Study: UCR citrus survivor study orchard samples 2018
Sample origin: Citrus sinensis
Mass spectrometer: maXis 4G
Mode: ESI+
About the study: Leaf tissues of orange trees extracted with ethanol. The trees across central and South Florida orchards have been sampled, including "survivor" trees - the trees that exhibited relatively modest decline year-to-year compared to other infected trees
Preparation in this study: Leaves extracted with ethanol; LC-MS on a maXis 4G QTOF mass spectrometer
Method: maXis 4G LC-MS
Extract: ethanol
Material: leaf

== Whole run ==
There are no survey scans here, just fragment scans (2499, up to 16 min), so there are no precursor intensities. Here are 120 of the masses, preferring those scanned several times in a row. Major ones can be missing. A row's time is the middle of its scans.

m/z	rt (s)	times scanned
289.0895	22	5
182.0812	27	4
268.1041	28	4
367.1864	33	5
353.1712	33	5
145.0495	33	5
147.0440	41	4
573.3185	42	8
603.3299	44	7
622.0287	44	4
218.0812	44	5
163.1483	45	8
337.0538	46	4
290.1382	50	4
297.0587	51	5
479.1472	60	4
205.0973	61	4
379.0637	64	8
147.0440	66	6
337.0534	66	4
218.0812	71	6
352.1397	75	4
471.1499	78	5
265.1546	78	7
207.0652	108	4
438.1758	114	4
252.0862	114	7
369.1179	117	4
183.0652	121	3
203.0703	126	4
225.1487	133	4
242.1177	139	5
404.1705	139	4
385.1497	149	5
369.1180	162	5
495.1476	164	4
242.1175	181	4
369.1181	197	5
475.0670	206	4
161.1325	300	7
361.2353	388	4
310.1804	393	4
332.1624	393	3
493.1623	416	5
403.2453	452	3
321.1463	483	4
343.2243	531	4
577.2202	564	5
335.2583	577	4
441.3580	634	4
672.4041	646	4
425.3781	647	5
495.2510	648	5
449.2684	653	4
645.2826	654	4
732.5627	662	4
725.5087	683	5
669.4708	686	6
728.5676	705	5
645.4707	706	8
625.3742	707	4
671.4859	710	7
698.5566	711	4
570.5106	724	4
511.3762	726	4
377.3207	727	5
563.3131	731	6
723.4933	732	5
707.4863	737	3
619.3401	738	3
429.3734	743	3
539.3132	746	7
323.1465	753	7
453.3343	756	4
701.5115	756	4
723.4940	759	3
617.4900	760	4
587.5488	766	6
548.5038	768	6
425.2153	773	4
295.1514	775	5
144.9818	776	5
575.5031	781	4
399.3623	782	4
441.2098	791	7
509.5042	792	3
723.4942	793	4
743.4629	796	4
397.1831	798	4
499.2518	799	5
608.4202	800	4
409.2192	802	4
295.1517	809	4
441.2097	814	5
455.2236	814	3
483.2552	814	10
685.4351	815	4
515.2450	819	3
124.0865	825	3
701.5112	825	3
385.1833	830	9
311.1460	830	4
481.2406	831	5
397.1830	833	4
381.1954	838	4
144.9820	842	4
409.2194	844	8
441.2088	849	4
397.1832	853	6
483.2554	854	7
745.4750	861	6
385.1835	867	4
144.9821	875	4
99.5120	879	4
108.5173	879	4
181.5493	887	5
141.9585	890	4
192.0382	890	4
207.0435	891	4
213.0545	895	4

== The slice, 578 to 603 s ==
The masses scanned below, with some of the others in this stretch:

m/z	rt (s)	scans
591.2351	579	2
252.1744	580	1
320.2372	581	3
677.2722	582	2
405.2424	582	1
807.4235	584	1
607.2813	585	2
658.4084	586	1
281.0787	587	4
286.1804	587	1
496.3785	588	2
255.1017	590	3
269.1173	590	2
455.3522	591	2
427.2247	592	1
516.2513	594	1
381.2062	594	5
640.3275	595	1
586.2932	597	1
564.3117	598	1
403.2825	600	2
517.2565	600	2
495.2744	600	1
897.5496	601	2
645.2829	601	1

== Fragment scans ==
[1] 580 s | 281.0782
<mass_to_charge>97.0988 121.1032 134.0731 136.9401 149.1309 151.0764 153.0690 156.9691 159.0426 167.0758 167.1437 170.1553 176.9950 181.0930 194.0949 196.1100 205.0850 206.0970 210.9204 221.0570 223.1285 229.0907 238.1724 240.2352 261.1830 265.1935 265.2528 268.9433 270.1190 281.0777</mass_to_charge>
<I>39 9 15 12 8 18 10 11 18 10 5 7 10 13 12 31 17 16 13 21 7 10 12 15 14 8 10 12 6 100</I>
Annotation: Best ion formula, uncertain: C15H14NaO4+.

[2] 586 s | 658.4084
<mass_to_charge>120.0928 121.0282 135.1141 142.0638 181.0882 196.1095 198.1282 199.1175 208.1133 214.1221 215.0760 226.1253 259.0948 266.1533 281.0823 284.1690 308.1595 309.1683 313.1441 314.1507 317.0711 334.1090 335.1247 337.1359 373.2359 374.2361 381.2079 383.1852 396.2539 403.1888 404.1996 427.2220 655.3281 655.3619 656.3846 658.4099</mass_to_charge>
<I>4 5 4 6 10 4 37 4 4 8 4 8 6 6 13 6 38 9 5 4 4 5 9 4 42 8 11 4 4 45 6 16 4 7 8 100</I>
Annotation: No formula scored well. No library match.

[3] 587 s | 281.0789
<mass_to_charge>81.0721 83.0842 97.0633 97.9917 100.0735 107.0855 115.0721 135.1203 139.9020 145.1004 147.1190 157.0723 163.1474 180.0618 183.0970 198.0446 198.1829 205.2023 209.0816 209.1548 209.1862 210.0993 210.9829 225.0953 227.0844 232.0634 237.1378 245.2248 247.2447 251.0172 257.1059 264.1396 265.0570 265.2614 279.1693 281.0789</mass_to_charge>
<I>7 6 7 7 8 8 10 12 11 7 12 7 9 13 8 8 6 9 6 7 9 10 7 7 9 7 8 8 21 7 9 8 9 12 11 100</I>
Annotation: Best ion formula, uncertain: C15H14NaO4+. This scan alone may not settle the call.

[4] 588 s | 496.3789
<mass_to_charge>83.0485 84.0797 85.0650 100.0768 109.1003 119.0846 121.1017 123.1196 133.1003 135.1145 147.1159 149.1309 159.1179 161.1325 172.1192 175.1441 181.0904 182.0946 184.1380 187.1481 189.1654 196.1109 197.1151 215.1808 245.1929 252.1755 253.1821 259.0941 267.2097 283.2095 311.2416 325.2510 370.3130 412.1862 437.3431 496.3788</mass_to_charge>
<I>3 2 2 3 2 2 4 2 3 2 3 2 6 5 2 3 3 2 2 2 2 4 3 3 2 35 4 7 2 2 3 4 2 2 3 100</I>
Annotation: Best ion formula, uncertain: C32H50NO3+.

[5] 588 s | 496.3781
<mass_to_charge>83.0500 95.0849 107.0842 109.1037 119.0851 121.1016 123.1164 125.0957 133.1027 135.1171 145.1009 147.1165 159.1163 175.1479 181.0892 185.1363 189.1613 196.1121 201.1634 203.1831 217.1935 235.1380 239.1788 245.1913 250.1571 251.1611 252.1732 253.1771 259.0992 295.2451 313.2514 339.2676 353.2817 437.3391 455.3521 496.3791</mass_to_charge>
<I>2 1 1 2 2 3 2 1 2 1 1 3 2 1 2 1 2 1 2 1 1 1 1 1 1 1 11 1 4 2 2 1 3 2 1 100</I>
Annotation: Best ion formula, uncertain: C32H50NO3+.

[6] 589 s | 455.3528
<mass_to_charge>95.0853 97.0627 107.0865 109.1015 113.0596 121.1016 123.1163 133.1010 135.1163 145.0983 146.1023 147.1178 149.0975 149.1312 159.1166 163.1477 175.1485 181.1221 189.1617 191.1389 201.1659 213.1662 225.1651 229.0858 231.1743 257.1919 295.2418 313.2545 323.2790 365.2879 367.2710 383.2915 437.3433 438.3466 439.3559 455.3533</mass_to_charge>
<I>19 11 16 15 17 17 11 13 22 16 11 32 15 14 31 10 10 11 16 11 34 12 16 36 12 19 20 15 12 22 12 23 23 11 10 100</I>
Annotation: Ion formula C30H47O3+; adduct and structure open.

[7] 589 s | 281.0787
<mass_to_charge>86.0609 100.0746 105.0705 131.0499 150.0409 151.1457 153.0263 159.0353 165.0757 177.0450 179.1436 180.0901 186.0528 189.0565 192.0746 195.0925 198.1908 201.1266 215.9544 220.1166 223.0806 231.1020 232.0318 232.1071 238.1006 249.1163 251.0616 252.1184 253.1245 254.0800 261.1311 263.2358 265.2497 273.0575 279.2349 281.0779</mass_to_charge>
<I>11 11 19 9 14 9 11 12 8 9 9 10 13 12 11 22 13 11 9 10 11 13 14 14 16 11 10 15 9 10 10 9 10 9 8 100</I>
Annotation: Best ion formula, uncertain: C15H14NaO4+. This scan alone may not settle the call. Some main peaks are unassigned, so the spectrum may be mixed.

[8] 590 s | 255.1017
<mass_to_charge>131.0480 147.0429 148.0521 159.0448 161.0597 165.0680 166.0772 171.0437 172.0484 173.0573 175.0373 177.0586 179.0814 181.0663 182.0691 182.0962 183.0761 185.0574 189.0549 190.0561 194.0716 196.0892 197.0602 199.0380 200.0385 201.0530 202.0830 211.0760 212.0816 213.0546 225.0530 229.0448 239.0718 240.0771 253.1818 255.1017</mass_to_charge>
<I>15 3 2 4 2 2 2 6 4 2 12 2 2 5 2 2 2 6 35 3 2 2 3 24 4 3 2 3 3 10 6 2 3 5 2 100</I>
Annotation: Tentatively 3-(alpha,alpha-dimethylallyl)psoralen, C=CC(C)(C)c1cc2cc3ccoc3cc2oc1=O (C16H14O3, [M+H]+). This scan alone may not settle the call. Confidence 0.54.
Assigned peaks:
- 131.0480: C9H7O+
- 147.0429: C9H7O2+
- 161.0597: C10H9O2+ loss of C6H6O
- 171.0437: C11H7O2+ loss of C5H8O
- 189.0549: C11H9O3+ loss of C5H6
- 197.0602: C13H9O2+ loss of C3H6O
- 199.0380: C12H7O3+ loss of C4H8
- 213.0546: C13H9O3+ loss of C3H6
- 240.0771: C15H12O3+•
- 255.1017: precursor
Ranked candidates for C16H14O3 [M+H]+:
- 3-(alpha,alpha-dimethylallyl)psoralen, C=CC(C)(C)c1cc2cc3ccoc3cc2oc1=O, p=0.54
- not listed, p=0.46

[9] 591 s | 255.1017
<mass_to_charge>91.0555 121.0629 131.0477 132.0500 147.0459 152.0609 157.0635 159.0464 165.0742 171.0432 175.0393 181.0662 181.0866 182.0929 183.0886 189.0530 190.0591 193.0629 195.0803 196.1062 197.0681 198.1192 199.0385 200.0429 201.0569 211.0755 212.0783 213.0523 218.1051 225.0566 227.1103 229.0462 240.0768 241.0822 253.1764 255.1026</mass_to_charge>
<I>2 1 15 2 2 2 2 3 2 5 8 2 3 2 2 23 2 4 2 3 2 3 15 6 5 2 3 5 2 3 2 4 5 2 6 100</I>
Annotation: Ion formula C16H15O3+; adduct and structure open. This scan alone may not settle the call.

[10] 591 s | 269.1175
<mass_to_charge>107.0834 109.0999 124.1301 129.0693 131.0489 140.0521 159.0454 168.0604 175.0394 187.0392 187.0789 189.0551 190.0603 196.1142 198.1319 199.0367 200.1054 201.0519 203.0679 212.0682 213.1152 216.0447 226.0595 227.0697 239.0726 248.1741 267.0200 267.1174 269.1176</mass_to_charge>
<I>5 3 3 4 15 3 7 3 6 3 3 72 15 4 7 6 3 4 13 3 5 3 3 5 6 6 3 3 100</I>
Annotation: Best ion formula, uncertain: C17H17O3+. This scan alone may not settle the call. Confidence 0.82.
Assigned peaks:
- 129.0693: C10H9+
- 131.0489: C9H7O+
- 175.0394: C10H7O3+ loss of C7H10
- 187.0392: C11H7O3+ loss of C6H10
- 189.0551: C11H9O3+ loss of C6H8
- 227.0697: C14H11O3+ loss of C3H6
- 269.1176: precursor

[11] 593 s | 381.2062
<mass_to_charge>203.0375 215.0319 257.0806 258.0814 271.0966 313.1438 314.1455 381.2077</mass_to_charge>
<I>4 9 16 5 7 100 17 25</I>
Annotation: C24H29O4+; most likely C24H28O4 as [M+H]+. No structure assigned. This scan alone may not settle the call. Confidence 0.87.
Assigned peaks:
- 257.0806: C15H13O4+
- 271.0966: C16H15O4+
- 313.1438: C19H21O4+ loss of C5H8
- 381.2077: precursor

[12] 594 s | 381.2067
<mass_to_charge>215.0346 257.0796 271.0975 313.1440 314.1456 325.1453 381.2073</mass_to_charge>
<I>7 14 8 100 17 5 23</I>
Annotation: C24H29O4+; most likely C24H28O4 as [M+H]+. No structure assigned. This scan alone may not settle the call. Confidence 0.87.
Assigned peaks:
- 257.0796: C15H13O4+
- 313.1440: C19H21O4+ loss of C5H8
- 381.2073: precursor

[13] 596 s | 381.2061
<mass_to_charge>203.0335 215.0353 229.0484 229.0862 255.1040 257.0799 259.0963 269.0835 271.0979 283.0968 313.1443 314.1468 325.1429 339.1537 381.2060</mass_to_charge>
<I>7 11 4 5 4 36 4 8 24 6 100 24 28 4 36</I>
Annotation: C24H29O4+; most likely C24H28O4 as [M+H]+. No structure assigned.

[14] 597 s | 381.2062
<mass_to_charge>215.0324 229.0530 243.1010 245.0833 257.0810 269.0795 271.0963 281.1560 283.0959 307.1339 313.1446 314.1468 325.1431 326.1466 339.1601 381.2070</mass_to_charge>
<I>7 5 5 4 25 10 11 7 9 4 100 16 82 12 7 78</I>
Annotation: Ion formula C24H29O4+; adduct and structure open. This scan alone may not settle the call.

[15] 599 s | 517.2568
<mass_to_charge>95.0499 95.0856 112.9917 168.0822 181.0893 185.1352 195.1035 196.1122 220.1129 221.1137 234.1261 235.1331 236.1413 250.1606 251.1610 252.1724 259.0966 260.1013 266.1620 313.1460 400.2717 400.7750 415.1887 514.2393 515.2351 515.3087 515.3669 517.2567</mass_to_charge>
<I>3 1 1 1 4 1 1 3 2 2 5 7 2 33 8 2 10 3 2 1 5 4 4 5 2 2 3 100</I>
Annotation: Best ion formula, uncertain: C30H38NaO6+. Another ion of the same compound would help confirm this.

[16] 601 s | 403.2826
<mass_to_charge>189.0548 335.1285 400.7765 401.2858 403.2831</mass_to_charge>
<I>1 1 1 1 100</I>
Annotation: Best ion formula, uncertain: C23H40NaO4+. Another ion of the same compound would help confirm this.

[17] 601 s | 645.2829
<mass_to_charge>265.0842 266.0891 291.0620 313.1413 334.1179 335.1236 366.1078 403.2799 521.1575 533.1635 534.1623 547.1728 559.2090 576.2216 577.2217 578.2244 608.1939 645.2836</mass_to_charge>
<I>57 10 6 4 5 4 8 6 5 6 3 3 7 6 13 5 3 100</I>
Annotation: Best ion formula, uncertain: C39H42NaO7+.

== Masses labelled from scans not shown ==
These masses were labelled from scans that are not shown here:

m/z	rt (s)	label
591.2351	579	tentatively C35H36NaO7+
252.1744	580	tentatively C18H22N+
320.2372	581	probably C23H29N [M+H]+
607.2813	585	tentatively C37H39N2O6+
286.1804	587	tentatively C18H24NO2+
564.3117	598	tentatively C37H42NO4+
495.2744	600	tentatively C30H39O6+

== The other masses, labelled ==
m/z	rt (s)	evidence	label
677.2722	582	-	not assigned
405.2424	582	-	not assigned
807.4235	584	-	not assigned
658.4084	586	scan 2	not assigned
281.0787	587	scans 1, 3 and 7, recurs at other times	tentatively C15H14NaO4+ (perhaps background, or a peak's tail)
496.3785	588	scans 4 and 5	tentatively C32H50NO3+
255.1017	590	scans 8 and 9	tentatively 3-(alpha,alpha-dimethylallyl)psoralen, C16H14O3 [M+H]+
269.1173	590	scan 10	tentatively C17H17O3+
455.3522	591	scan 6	probably C30H47O3+
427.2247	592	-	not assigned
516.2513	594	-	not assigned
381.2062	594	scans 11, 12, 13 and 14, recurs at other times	probably C24H28O4 [M+H]+ (perhaps background, or a peak's tail)
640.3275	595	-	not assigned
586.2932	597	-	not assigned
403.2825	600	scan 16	tentatively C23H40NaO4+
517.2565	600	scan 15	tentatively C30H38NaO6+
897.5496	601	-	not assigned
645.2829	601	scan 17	tentatively C39H42NaO7+